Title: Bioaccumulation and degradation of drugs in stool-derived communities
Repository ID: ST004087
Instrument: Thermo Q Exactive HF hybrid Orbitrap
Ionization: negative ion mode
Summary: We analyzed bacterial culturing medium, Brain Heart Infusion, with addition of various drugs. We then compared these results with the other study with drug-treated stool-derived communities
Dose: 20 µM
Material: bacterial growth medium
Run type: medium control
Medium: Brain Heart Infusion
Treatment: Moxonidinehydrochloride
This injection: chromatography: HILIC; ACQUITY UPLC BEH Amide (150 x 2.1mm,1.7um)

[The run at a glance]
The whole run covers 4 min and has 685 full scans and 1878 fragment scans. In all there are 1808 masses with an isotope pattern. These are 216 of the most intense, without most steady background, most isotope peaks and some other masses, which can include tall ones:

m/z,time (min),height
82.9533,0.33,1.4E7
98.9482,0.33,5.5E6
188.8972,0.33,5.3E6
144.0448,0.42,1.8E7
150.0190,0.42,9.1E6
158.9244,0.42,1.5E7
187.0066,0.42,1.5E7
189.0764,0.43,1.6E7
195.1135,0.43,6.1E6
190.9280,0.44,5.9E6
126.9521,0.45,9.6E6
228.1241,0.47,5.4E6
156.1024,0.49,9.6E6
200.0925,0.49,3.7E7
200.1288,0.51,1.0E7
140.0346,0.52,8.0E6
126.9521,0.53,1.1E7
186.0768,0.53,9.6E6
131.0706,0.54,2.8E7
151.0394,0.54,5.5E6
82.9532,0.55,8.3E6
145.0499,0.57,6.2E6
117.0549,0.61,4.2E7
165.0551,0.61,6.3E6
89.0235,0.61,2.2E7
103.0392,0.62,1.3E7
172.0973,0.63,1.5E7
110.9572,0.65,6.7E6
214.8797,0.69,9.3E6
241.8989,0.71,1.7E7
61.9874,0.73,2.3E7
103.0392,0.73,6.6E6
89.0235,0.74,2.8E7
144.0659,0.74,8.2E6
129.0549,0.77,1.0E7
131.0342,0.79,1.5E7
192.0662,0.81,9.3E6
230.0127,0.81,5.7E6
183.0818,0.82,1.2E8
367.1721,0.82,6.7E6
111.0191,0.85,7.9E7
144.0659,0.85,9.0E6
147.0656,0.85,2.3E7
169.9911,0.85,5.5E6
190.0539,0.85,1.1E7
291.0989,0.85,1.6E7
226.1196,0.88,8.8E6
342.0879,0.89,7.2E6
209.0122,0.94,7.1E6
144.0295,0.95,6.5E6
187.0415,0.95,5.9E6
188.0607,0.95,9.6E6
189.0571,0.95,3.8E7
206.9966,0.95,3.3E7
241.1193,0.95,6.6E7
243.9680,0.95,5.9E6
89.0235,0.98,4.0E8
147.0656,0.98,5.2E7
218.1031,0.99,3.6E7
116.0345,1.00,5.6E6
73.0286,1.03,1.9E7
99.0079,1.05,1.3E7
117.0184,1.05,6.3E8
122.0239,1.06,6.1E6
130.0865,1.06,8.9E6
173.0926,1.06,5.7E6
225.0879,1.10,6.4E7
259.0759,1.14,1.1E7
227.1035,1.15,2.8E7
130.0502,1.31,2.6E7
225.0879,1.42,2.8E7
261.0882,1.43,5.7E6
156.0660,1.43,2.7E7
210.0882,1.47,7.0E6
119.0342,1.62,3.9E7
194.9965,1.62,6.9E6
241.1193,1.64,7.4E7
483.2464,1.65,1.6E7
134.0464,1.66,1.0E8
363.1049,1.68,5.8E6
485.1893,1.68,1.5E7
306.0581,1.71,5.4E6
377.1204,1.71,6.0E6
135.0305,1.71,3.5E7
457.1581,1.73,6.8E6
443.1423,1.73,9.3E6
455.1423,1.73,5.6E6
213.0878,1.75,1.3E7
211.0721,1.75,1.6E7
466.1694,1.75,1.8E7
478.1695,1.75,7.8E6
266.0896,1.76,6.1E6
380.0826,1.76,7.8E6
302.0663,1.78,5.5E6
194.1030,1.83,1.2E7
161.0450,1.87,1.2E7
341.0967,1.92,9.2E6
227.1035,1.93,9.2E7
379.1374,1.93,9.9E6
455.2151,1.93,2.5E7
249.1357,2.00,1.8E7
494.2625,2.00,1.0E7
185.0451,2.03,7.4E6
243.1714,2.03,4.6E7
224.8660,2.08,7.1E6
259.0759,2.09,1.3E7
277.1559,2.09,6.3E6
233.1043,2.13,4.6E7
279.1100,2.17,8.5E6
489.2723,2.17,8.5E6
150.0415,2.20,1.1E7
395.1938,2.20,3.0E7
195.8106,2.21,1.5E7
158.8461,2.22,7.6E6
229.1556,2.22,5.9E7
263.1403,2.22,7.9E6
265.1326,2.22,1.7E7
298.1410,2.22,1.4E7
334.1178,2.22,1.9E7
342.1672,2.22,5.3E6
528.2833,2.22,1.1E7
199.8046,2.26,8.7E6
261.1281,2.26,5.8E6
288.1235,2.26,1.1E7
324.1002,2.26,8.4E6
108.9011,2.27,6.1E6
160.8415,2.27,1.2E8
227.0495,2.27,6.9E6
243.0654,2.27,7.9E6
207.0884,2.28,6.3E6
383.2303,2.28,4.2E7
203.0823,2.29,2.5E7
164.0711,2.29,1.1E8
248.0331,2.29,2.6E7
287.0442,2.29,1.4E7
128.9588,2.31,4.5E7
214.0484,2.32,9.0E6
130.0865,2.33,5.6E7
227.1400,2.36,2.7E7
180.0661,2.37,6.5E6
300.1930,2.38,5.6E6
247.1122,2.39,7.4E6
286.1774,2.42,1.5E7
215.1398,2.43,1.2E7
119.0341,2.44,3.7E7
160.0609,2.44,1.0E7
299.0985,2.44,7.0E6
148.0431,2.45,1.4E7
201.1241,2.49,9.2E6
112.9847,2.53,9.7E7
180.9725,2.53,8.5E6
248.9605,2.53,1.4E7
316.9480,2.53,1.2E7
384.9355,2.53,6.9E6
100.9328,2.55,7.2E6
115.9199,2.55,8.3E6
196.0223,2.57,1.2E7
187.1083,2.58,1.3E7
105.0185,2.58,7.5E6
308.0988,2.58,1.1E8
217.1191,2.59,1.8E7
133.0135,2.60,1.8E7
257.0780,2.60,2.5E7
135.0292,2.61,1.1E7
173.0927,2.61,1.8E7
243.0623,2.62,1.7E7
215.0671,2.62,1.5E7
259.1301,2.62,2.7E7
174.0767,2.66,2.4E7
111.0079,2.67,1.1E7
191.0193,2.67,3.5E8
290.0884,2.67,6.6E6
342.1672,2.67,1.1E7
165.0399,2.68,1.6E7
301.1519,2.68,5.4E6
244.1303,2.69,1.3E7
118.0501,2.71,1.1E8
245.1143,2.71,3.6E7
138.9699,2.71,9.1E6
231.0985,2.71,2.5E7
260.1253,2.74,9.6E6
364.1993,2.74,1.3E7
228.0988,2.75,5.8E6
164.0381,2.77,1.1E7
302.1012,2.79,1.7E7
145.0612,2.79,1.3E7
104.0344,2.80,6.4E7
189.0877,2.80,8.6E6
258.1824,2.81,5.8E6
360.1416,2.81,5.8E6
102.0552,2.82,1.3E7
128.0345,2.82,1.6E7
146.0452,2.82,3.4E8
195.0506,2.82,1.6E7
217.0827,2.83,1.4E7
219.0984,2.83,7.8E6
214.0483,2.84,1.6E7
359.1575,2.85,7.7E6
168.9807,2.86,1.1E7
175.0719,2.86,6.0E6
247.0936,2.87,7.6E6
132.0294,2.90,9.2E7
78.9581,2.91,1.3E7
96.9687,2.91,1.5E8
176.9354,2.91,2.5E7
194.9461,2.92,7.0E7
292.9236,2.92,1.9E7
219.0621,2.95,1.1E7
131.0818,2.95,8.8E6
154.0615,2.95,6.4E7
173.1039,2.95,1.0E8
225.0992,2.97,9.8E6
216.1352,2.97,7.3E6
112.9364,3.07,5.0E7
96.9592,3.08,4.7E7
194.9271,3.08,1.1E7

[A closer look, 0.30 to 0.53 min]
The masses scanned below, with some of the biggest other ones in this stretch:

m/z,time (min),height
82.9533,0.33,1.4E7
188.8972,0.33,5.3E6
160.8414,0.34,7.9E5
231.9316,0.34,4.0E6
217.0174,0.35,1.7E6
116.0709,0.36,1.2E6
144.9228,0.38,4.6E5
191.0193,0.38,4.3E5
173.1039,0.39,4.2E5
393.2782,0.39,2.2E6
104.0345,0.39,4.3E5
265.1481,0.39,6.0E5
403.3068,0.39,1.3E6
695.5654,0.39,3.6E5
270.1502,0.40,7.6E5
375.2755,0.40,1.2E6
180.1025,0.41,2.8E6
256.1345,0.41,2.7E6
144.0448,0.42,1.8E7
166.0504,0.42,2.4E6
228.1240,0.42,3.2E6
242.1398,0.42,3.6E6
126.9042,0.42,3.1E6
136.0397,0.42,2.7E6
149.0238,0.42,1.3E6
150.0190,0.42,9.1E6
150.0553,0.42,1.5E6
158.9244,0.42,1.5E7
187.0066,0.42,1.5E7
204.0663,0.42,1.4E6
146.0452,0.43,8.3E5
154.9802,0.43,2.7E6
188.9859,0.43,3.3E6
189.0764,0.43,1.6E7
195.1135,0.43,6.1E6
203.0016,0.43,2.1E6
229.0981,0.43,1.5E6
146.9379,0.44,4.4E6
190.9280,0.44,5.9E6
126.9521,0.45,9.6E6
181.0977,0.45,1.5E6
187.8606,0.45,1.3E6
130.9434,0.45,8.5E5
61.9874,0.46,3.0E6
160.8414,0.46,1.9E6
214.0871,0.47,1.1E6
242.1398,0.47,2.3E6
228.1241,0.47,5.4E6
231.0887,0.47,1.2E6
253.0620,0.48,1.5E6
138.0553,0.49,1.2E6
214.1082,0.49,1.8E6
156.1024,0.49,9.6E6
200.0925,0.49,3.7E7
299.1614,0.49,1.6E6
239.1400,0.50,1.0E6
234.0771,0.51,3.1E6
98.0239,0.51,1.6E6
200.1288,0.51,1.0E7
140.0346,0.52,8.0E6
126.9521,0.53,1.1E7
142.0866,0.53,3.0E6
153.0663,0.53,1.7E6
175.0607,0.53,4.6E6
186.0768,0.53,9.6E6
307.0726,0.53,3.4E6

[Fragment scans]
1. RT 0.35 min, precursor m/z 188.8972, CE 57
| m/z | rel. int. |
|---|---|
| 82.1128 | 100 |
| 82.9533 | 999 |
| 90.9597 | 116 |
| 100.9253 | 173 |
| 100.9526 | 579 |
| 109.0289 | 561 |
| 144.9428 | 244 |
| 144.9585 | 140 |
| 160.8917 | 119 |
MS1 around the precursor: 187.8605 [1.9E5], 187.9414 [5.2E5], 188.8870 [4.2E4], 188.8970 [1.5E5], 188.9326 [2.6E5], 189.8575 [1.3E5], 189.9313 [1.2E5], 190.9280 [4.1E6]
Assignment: Reads as inorganic or metal-containing ion. Estimated probability 0.80. The spectrum may be mixed.

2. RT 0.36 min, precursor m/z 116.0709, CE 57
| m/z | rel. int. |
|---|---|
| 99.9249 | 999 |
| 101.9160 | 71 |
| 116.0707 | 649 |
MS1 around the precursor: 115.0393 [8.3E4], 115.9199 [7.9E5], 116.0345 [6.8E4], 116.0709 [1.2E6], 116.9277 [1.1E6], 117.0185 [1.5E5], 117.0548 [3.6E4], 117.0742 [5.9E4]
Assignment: The ion is C5H10NO2-. This scan alone may not settle the call.

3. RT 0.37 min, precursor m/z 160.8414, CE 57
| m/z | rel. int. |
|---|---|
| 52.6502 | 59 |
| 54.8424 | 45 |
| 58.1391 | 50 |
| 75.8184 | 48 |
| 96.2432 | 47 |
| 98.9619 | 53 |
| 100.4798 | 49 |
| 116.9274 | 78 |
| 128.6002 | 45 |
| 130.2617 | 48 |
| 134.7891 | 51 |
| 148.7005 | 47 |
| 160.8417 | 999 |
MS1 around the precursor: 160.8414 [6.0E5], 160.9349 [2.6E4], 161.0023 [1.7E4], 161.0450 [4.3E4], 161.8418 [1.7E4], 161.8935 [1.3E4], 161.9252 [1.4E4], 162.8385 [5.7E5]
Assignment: Reads as inorganic or metal-containing ion. This scan alone may not settle the call. Estimated probability 0.78.

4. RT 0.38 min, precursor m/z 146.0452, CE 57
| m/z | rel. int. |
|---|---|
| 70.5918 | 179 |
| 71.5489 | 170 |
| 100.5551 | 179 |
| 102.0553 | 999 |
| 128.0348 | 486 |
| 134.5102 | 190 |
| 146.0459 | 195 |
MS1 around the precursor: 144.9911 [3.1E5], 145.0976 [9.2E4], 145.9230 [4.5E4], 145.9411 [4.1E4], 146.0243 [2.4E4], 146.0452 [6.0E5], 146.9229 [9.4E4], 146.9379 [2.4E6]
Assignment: Likely glutamic acid, NC(CCC(=O)O)C(=O)O or a close isomer (C5H9NO4, [M-H]-). Estimated probability 0.85.
Possible structures for C5H9NO4 [M-H]- (probability):
  glutamic acid, NC(CCC(=O)O)C(=O)O 0.48
  other 0.52
Annotated peaks:
  146.0459 = C5H8NO4- precursor
  128.0348 = C5H6NO3-
  102.0553 = C4H8NO2-

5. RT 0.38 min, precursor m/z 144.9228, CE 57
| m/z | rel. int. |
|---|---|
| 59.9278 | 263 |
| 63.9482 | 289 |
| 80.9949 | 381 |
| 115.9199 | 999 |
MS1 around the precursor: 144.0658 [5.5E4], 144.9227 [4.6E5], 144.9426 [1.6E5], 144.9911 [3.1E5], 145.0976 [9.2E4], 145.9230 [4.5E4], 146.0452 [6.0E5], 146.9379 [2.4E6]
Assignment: Reads as inorganic or metal-containing ion. Estimated probability 0.65. The spectrum may be mixed.

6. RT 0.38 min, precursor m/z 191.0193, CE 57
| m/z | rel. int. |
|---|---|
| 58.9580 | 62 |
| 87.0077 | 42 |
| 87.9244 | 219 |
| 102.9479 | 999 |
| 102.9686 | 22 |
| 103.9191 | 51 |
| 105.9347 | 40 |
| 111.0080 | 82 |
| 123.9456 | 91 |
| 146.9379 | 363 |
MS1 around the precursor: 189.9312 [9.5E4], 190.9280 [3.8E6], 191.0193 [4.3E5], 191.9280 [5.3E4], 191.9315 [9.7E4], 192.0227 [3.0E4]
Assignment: The ion is C6H7O7-. Much of the strong signal is not assigned to this ion. The spectrum may be mixed.

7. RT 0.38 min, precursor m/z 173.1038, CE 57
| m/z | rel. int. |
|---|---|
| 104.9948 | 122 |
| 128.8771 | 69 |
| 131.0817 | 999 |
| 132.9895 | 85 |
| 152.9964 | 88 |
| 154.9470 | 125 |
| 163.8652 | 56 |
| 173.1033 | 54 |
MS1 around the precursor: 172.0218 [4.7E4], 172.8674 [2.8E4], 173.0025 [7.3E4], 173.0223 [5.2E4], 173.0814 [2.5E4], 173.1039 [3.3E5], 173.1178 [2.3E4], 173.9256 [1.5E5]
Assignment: [M-H]- of C6H14N4O2; best candidate, uncertain: Arginine, NC(N)=NCCCC(N)C(=O)O. Estimated probability 0.65.
Possible structures for C6H14N4O2 [M-H]- (probability):
  Arginine, NC(N)=NCCCC(N)C(=O)O 0.65
  other 0.35
Annotated peaks:
  173.1033 = C6H13N4O2- precursor
  131.0817 = C5H11N2O2-

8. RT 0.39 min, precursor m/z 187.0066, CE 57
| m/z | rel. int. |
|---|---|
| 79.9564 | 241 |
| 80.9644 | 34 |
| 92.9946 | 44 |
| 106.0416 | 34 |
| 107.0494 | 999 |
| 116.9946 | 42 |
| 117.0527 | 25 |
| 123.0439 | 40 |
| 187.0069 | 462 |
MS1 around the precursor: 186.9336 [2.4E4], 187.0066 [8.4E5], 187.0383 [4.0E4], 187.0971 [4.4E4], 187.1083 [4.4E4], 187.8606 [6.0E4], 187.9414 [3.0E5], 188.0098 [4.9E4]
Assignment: Likely p-Cresol sulfate, Cc1ccc(OS(=O)(=O)O)cc1 (C7H8O4S, [M-H]-). Estimated probability 0.73.
Possible structures for C7H8O4S [M-H]- (probability):
  p-Cresol sulfate, Cc1ccc(OS(=O)(=O)O)cc1 0.73
  o-cresol sulfate, Cc1ccccc1OS(=O)(=O)O 0.05
  other 0.22
Annotated peaks:
  187.0069 = C7H7O4S- precursor
  123.0439 = C7H7O2-
  107.0494 = C7H7O- from *Oc1ccc(C)cc1

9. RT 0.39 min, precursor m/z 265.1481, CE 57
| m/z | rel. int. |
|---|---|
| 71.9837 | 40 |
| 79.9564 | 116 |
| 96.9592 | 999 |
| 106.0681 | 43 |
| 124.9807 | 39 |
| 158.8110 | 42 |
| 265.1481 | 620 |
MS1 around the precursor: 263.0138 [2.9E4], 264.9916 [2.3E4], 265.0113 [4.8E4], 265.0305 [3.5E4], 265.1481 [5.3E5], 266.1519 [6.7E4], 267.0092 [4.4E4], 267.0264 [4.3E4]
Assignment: Likely formula C12H26O4S ([M-H]-, ion C12H25O4S-). Estimated probability 0.85.
Annotated peaks:
  265.1481 = C12H25O4S- precursor
  96.9592 = HO4S-

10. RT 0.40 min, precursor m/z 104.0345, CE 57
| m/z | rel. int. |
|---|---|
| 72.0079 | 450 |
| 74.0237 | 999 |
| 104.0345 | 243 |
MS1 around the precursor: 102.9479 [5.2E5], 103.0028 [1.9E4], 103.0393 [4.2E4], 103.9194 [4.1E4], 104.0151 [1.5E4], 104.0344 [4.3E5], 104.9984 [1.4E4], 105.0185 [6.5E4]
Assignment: Likely formula C3H7NO3 ([M-H]-, ion C3H6NO3-). Estimated probability 0.91.
Possible structures for C3H7NO3 [M-H]- (probability):
  SERINE, NC(CO)C(=O)O 0.17
  2,3-dihydroxypropanamide, NC(=O)C(O)CO 0.13
  other 0.70
Annotated peaks:
  104.0345 = C3H6NO3- precursor
  74.0237 = C2H4NO2-
  72.0079 = C2H2NO2-

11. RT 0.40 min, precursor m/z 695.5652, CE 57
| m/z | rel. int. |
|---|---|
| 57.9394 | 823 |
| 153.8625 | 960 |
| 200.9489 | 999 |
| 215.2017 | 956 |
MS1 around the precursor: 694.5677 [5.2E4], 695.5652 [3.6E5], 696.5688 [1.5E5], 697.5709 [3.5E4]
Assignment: Reads as inorganic or metal-containing ion. Estimated probability 0.65.

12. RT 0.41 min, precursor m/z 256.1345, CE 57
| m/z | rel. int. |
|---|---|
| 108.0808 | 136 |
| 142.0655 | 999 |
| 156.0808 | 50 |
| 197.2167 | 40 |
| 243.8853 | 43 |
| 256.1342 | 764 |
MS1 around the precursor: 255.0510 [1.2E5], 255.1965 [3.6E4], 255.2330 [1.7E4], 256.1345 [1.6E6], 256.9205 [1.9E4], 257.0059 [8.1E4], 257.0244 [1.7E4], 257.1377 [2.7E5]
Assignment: Tentative composition C16H18NO2-. Estimated probability 0.78.
Annotated peaks:
  256.1342 = C16H18NO2- precursor
  156.0808 = C11H10N-
  142.0655 = C10H8N-
  108.0808 = C7H10N-

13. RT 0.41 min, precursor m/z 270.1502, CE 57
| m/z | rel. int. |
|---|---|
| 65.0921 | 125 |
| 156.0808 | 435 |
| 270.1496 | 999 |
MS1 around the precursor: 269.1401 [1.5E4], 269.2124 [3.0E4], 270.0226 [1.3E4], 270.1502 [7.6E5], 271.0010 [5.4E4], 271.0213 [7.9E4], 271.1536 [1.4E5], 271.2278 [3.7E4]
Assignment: Tentative composition C17H20NO2-. This scan alone may not settle the call. Estimated probability 0.83.
Annotated peaks:
  270.1496 = C17H20NO2- precursor
  156.0808 = C11H10N-

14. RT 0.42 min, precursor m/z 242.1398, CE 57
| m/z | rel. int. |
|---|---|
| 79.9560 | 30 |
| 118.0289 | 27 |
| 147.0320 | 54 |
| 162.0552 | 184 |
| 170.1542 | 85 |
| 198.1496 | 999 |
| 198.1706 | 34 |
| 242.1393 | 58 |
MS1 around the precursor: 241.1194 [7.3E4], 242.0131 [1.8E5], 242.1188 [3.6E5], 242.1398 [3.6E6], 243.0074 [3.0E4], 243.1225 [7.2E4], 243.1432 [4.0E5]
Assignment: Tentative composition C12H20NO4-. Estimated probability 0.56.
Annotated peaks:
  242.1393 = C12H20NO4- precursor
  198.1496 = C11H20NO2-
  170.1542 = C10H20NO-
  162.0552 = C9H8NO2-

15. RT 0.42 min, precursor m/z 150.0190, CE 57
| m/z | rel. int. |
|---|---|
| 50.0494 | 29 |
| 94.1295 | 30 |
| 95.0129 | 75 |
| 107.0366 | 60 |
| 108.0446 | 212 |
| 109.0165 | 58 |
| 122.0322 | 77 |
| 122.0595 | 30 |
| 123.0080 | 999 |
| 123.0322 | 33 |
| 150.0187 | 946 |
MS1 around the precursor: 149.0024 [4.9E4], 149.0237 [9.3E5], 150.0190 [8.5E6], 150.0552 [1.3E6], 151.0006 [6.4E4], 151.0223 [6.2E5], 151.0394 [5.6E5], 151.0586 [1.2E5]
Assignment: Tentative composition C7H4NO3-. Estimated probability 0.52.
Possible structures for C7H5NO3 [M-H]- (probability):
  N-(3,6-dioxocyclohexa-1,4-dien-1-yl)formamide, O=CNC1=CC(=O)C=CC1=O 0.07
  1,3-benzoxazole-4,7-diol, Oc1ccc(O)c2ocnc12 0.06
  O=CNC1=CC(=O)C(=O)C=C1 (in silico) 0.05
  1,3-benzoxazole-6,7-diol, Oc1ccc2ncoc2c1O 0.03
  other 0.79
Annotated peaks:
  150.0187 = C7H4NO3- precursor
  95.0129 = C5H3O2-

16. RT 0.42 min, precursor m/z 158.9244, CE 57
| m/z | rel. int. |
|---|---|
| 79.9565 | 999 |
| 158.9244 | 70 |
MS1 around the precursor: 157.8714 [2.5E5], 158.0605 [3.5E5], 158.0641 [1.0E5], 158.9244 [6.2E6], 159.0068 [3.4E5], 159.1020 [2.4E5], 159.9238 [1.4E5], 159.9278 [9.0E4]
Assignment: Likely (sulfodisulfanyl)methane, CSSS(=O)(=O)O (CH4O3S3, [M-H]-). Estimated probability 0.74.
Possible structures for CH4O3S3 [M-H]- (probability):
  (sulfodisulfanyl)methane, CSSS(=O)(=O)O 0.74
  other 0.26

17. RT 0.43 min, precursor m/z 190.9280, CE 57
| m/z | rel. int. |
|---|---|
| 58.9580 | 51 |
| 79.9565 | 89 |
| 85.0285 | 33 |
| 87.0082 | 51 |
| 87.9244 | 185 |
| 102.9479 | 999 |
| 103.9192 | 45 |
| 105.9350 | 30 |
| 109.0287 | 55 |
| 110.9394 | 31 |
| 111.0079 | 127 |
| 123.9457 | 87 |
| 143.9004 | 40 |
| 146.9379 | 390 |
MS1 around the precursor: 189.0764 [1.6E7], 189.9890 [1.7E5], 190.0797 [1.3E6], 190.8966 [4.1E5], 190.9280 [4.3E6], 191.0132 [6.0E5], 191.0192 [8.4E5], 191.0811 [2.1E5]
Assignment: Reads as inorganic or metal-containing ion. Estimated probability 0.80.

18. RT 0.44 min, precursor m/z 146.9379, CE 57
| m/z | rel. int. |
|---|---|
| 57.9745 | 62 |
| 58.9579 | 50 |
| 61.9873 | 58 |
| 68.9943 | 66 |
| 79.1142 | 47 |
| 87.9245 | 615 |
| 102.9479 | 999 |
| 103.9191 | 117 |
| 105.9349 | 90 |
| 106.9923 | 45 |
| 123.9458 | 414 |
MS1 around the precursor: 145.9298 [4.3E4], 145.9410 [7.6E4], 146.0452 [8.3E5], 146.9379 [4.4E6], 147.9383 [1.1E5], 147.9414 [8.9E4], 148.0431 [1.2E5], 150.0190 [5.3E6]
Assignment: Reads as inorganic or metal-containing ion. Estimated probability 0.80.

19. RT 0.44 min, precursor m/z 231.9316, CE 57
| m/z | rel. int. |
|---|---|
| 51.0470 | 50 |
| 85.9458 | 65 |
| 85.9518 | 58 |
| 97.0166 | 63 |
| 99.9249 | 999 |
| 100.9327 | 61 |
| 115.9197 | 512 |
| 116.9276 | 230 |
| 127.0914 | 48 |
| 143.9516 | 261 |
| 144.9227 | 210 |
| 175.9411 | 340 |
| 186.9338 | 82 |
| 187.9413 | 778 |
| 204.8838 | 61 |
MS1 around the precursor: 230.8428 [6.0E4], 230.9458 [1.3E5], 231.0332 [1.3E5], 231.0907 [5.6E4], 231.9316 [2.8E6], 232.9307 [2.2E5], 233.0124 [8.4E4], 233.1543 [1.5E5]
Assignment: Reads as inorganic or metal-containing ion. Estimated probability 0.80.

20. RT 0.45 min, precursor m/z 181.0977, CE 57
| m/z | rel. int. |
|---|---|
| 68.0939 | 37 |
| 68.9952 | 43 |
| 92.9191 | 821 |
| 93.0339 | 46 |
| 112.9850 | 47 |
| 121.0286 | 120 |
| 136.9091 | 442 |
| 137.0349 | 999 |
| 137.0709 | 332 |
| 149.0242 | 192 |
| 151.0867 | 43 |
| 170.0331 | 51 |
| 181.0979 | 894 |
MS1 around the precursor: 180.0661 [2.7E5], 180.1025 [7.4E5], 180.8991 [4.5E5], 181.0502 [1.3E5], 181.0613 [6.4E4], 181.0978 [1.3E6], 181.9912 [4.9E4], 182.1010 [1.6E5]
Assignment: Likely formula C9H14N2O2 ([M-H]-, ion C9H13N2O2-).

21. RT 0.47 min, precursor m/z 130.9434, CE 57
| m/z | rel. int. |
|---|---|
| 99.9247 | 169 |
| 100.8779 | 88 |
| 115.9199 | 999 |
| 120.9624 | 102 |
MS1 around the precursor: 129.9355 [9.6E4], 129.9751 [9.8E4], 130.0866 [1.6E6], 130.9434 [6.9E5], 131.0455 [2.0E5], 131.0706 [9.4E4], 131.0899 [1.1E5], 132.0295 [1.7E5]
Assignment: Reads as inorganic or metal-containing ion. Estimated probability 0.65.

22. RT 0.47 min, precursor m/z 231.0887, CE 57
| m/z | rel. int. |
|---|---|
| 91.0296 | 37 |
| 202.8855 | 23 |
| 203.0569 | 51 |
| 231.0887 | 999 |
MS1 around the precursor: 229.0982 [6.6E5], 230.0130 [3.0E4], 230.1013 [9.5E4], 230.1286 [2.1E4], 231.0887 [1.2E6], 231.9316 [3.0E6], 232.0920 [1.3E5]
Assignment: Tentative composition C11H11N4O2-. This scan alone may not settle the call. Estimated probability 0.88.
Annotated peaks:
  231.0887 = C11H11N4O2- precursor
  203.0569 = C9H7N4O2-
  91.0296 = C5H3N2-

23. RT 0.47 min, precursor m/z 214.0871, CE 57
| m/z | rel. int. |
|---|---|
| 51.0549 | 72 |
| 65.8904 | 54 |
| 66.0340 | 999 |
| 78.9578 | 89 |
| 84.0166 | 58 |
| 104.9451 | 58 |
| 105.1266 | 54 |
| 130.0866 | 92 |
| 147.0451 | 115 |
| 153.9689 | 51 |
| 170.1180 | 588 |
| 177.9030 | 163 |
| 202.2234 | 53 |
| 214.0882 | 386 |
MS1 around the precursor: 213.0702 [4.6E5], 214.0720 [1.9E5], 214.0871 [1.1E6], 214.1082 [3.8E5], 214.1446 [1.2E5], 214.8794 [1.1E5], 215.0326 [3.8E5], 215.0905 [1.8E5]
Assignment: Likely 3-phenyl-2-pyrrolylpropanoic acid, O=C(O)C(Cc1ccccc1)n1cccc1 (C13H13NO2, [M-H]-). Estimated probability 0.78.
Possible structures for C13H13NO2 [M-H]- (probability):
  3-phenyl-2-pyrrolylpropanoic acid, O=C(O)C(Cc1ccccc1)n1cccc1 0.78
  other 0.22
Annotated peaks:
  214.0882 = C13H12NO2- precursor
  147.0451 = C9H7O2- from *C(Cc1ccccc1)C(=O)O
  66.0340 = C4H4N- from *n1cccc1

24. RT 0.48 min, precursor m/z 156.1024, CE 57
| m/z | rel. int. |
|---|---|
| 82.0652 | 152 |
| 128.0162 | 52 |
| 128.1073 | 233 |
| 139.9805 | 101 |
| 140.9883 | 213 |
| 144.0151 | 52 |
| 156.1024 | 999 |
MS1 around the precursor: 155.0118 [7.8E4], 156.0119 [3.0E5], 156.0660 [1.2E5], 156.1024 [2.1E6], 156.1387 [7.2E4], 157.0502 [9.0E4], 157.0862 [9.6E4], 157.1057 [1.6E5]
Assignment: The ion is C8H14NO2-.

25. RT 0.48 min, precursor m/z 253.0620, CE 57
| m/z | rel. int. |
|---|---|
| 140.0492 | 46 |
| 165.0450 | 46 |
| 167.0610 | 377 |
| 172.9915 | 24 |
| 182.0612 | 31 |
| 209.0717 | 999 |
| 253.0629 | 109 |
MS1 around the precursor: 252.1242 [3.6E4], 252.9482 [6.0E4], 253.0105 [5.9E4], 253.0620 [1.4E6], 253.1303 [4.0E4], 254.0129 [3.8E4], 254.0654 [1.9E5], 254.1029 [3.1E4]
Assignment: [M-H]- of C14H10N2O3; best candidate, uncertain: 9H-Pyrido(3,4-b)indole-3-carboxylic acid, 1-acetyl-, CC(=O)c1nc(C(=O)O)cc2c1[nH]c1ccccc12. Estimated probability 0.65.
Possible structures for C14H10N2O3 [M-H]- (probability):
  9H-Pyrido(3,4-b)indole-3-carboxylic acid, 1-acetyl-, CC(=O)c1nc(C(=O)O)cc2c1[nH]c1ccccc12 0.65
  1-acetylpyrido[3,4-b]indole-1-carboxylic acid, CC(=O)C1(C(=O)O)N=CC=C2C1=Nc1ccccc12 0.06
  6-acetyl-9H-pyrido[3,4-b]indole-3-carboxylic acid, CC(=O)c1ccc2[nH]c3cnc(C(=O)O)cc3c2c1 0.03
  other 0.26
Annotated peaks:
  253.0629 = C14H9N2O3- precursor
  209.0717 = C13H9N2O-
  167.0610 = C11H7N2-
  140.0492 = C10H6N-

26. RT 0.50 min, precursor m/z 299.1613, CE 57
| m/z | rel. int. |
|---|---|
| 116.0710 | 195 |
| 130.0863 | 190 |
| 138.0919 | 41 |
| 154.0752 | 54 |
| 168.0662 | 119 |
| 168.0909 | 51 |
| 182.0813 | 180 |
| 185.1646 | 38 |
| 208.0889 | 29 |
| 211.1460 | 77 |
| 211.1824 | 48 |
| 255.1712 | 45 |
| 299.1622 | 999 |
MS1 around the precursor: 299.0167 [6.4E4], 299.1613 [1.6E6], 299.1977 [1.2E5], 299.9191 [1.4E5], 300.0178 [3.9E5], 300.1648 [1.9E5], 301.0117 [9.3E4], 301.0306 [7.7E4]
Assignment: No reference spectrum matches. Candidate ion formulas, none certain: C14H23N2O5- 0.59. If right, neutral C14H24N2O5, [M-H]-. Under C14H23N2O5-: assigned ions: 255.1712 C13H23N2O3-, 185.1646 C10H21N2O-, 182.0813 C9H12NO3-, 168.0662 C8H10NO3-, 138.0919 C8H12NO-, 130.0863 C6H12NO2-, 116.0710 C5H10NO2-. Mass differences fit CO2 to 255.1712.

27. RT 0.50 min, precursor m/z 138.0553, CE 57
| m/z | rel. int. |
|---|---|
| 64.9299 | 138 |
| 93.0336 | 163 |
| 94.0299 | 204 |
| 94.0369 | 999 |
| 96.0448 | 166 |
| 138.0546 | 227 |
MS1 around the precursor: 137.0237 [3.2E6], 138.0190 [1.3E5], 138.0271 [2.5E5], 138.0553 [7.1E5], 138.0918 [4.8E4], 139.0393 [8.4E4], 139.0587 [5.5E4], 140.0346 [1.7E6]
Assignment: Tentative composition C7H8NO2-. May be an in-source fragment. Much of the strong signal is not assigned to this ion.

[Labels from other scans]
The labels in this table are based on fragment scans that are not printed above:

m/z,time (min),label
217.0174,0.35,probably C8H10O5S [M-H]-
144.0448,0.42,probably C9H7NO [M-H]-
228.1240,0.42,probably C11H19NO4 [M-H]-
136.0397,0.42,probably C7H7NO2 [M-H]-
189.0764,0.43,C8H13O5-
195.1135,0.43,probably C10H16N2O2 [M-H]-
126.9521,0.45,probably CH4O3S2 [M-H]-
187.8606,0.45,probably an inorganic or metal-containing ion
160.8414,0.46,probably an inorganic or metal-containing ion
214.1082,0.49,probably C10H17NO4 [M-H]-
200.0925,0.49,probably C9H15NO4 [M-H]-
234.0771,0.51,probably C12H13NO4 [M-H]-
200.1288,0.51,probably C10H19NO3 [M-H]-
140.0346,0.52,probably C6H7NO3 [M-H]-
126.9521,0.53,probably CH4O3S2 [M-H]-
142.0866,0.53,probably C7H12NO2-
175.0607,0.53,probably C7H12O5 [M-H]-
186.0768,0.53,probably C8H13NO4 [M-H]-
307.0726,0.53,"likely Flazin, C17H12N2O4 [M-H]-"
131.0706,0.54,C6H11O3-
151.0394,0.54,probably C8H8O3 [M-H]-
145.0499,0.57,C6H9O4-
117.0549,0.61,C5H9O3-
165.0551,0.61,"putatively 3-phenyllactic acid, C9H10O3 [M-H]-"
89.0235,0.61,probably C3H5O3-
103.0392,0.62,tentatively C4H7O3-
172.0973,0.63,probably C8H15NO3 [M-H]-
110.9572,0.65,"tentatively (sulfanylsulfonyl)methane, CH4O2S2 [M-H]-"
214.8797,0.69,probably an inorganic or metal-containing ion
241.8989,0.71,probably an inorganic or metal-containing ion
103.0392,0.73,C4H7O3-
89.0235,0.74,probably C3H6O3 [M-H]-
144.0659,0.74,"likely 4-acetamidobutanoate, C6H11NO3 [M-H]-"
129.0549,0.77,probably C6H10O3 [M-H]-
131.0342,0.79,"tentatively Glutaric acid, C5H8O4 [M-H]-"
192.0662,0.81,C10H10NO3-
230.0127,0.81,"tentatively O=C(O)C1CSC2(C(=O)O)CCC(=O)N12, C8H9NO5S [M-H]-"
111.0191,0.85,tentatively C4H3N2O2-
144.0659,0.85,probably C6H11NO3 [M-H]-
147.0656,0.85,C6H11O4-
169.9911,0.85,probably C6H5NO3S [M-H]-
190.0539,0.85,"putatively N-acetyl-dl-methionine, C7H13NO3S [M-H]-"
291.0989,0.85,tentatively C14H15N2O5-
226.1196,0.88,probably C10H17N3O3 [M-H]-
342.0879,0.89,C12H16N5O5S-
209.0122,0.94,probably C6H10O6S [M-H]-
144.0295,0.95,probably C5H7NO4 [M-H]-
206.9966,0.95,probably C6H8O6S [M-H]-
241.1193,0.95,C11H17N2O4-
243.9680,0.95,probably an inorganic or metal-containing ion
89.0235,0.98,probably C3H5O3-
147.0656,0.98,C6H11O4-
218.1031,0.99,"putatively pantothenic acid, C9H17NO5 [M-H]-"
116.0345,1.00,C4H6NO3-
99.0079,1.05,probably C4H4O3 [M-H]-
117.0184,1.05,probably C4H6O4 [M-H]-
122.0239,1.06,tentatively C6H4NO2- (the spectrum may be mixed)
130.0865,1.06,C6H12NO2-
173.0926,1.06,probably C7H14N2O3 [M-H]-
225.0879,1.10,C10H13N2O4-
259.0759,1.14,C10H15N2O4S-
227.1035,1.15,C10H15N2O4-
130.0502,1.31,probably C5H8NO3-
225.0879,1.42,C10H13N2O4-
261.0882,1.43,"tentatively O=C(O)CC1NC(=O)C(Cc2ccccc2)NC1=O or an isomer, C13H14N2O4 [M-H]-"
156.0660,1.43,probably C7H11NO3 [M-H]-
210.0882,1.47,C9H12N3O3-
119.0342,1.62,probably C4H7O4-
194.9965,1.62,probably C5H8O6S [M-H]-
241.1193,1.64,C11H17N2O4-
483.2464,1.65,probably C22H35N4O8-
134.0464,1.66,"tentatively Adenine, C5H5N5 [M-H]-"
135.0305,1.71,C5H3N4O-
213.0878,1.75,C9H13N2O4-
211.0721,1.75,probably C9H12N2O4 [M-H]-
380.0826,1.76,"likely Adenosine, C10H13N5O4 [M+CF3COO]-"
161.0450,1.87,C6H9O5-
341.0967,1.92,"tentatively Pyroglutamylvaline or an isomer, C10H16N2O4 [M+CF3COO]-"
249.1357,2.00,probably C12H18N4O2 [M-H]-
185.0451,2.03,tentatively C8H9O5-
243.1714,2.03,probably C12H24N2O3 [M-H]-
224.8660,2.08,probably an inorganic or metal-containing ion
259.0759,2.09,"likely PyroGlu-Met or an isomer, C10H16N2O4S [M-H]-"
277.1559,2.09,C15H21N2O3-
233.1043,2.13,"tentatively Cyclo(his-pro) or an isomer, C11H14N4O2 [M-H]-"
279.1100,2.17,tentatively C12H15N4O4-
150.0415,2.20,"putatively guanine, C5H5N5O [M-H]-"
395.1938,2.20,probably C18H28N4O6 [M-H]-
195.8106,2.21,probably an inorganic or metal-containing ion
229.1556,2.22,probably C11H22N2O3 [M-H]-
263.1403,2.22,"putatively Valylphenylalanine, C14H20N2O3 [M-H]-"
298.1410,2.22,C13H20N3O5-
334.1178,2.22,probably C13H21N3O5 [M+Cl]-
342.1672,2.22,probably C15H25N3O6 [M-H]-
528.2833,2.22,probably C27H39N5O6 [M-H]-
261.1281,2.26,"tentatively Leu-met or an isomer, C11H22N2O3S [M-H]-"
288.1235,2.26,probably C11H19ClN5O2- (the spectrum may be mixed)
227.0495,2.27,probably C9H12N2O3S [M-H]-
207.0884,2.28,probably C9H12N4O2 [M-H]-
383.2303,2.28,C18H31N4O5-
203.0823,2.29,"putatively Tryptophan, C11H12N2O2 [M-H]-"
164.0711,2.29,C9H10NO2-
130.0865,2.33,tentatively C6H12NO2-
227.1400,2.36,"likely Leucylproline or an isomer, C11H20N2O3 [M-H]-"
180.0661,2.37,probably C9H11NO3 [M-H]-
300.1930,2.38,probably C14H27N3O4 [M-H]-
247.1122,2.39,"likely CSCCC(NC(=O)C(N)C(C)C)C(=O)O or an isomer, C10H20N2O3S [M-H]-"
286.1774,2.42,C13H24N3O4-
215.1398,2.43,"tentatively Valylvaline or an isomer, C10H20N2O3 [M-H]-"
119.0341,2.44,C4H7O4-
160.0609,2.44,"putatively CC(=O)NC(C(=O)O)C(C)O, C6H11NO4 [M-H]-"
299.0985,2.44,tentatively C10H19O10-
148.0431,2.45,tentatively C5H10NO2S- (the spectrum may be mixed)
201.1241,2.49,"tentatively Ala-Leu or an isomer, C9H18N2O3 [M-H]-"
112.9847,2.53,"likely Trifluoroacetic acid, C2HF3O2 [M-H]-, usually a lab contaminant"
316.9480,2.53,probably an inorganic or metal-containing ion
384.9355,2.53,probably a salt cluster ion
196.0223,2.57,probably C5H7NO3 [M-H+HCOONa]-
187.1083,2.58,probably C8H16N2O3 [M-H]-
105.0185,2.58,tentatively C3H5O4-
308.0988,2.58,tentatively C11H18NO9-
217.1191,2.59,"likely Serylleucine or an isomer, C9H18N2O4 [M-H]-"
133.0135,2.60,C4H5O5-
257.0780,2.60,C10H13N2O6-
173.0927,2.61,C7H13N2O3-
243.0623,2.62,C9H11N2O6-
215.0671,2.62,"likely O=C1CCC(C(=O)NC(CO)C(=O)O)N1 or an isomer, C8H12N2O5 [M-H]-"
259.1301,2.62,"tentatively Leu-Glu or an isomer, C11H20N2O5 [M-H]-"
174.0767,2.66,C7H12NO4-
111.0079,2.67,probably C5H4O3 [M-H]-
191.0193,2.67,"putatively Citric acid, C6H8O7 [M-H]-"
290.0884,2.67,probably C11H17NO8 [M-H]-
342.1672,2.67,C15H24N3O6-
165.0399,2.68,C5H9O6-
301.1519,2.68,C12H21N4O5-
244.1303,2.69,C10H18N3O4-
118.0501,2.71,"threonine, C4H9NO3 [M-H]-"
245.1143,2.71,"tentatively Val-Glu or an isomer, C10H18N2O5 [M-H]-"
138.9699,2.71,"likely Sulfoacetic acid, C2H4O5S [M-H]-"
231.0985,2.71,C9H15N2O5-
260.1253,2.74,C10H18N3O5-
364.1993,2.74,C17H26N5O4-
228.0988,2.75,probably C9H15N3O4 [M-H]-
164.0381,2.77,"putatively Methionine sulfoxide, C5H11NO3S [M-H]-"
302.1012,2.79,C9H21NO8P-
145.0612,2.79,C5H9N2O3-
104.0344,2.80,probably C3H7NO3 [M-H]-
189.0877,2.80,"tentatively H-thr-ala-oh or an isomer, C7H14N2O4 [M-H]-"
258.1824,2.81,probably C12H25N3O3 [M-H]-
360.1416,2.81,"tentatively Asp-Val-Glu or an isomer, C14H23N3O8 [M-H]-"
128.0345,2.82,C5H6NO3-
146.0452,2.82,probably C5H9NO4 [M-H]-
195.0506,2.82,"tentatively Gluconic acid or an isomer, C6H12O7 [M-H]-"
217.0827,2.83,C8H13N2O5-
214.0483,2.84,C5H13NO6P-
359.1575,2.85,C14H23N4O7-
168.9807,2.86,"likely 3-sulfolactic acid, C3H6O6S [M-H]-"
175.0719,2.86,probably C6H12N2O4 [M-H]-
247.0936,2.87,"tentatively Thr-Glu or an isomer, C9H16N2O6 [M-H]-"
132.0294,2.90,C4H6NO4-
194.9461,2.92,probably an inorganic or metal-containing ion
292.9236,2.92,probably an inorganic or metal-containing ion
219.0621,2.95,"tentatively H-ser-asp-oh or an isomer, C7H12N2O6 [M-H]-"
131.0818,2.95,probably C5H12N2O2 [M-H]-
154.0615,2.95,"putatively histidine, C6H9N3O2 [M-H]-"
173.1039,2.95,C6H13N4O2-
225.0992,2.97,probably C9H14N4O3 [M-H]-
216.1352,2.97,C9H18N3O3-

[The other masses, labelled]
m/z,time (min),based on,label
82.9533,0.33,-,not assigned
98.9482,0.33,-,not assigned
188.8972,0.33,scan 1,probably an inorganic or metal-containing ion
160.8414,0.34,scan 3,probably an inorganic or metal-containing ion
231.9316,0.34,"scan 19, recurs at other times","probably an inorganic or metal-containing ion (perhaps background, or a peak's tail)"
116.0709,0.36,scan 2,probably C5H10NO2-
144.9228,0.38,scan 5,probably an inorganic or metal-containing ion
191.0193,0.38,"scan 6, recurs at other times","probably C6H7O7- (the spectrum may be mixed) (perhaps background, or a peak's tail)"
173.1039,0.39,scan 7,"tentatively Arginine, C6H14N4O2 [M-H]-"
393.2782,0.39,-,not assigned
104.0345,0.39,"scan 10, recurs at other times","probably C3H7NO3 [M-H]- (perhaps background, or a peak's tail)"
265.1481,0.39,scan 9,probably C12H26O4S [M-H]-
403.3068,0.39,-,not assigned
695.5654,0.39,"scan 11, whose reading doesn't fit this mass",not assigned
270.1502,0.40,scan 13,tentatively C17H20NO2-
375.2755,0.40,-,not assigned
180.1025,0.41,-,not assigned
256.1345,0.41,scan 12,tentatively C16H18NO2-
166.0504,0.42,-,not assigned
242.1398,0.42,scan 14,tentatively C12H20NO4-
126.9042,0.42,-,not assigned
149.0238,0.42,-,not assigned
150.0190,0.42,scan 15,tentatively C7H4NO3-
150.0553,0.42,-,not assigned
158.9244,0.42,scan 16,"likely (sulfodisulfanyl)methane, CH4O3S3 [M-H]-"
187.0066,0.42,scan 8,"likely p-Cresol sulfate, C7H8O4S [M-H]-"
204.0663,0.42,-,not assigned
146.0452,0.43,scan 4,"likely glutamic acid or an isomer, C5H9NO4 [M-H]-"
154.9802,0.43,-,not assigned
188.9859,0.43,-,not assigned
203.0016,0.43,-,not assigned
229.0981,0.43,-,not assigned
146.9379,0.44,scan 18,probably an inorganic or metal-containing ion
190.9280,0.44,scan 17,probably an inorganic or metal-containing ion
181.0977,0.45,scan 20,probably C9H14N2O2 [M-H]-
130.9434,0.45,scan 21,probably an inorganic or metal-containing ion
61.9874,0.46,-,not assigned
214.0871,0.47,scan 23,"likely 3-phenyl-2-pyrrolylpropanoic acid, C13H13NO2 [M-H]-"
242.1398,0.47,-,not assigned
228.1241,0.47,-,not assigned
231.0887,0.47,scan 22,tentatively C11H11N4O2-
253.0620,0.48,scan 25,"tentatively 9H-Pyrido(3,4-b)indole-3-carboxylic acid, 1-acetyl-, C14H10N2O3 [M-H]-"
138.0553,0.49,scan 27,tentatively C7H8NO2- (the spectrum may be mixed)
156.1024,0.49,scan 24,probably C8H14NO2-
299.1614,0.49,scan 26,not assigned
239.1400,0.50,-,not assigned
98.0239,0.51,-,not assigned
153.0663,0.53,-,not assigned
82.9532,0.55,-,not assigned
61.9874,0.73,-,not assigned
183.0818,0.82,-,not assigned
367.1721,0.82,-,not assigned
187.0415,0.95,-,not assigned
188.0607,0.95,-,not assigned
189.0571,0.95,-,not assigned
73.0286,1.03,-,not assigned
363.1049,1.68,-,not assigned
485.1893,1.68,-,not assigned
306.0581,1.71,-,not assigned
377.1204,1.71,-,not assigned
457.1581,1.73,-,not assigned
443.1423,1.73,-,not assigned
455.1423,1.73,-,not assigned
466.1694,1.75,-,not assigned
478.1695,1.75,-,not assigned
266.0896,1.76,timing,probably [M-H]- of the molecule that gives 380.0826 (likely Adenosine)
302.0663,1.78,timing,probably [M+Cl]- of the molecule that gives 380.0826 (likely Adenosine)
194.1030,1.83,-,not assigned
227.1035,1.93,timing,probably [M-H]- of the molecule that gives 341.0967 (tentatively Pyroglutamylvaline or an isomer)
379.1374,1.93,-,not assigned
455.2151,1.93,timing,probably [2M-H]- of the molecule that gives 341.0967 (tentatively Pyroglutamylvaline or an isomer)
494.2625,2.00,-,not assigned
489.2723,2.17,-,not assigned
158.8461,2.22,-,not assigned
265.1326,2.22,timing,probably [M+Cl]- of the molecule that gives 229.1556 (C11H22N2O3)
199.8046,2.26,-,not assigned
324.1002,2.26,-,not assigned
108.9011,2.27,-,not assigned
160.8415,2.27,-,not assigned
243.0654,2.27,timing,probably [M+Cl]- of the molecule that gives 207.0884 (C9H12N4O2)
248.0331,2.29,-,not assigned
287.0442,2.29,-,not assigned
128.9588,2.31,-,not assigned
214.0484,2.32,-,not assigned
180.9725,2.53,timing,"probably [M-H+HCOONa]- of the molecule that gives 112.9847 (likely Trifluoroacetic acid), usually a lab contaminant"
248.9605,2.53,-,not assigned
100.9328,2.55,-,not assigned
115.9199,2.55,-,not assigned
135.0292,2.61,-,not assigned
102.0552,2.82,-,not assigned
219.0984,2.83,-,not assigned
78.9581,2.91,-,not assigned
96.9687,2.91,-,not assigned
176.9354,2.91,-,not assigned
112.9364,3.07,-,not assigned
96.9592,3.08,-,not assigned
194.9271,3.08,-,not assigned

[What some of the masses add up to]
- At 1.76 min, 3 masses probably come from one molecule, likely Adenosine (C10H13N5O4): 380.0826 [M+CF3COO]-, 266.0896 [M-H]- and 302.0663 [M+Cl]-.
- At 1.92 min, 3 masses probably come from one molecule, tentatively Pyroglutamylvaline or an isomer (C10H16N2O4): 341.0967 [M+CF3COO]-, 227.1035 [M-H]- and 455.2151 [2M-H]-.
- At 2.22 min, 2 masses probably come from one molecule, C11H22N2O3: 229.1556 [M-H]- and 265.1326 [M+Cl]-.
- At 2.28 min, 2 masses probably come from one molecule, C9H12N4O2: 207.0884 [M-H]- and 243.0654 [M+Cl]-.
- At 2.53 min, 2 masses probably come from one molecule, likely Trifluoroacetic acid (C2HF3O2), usually a lab contaminant: 112.9847 [M-H]- and 180.9725 [M-H+HCOONa]-.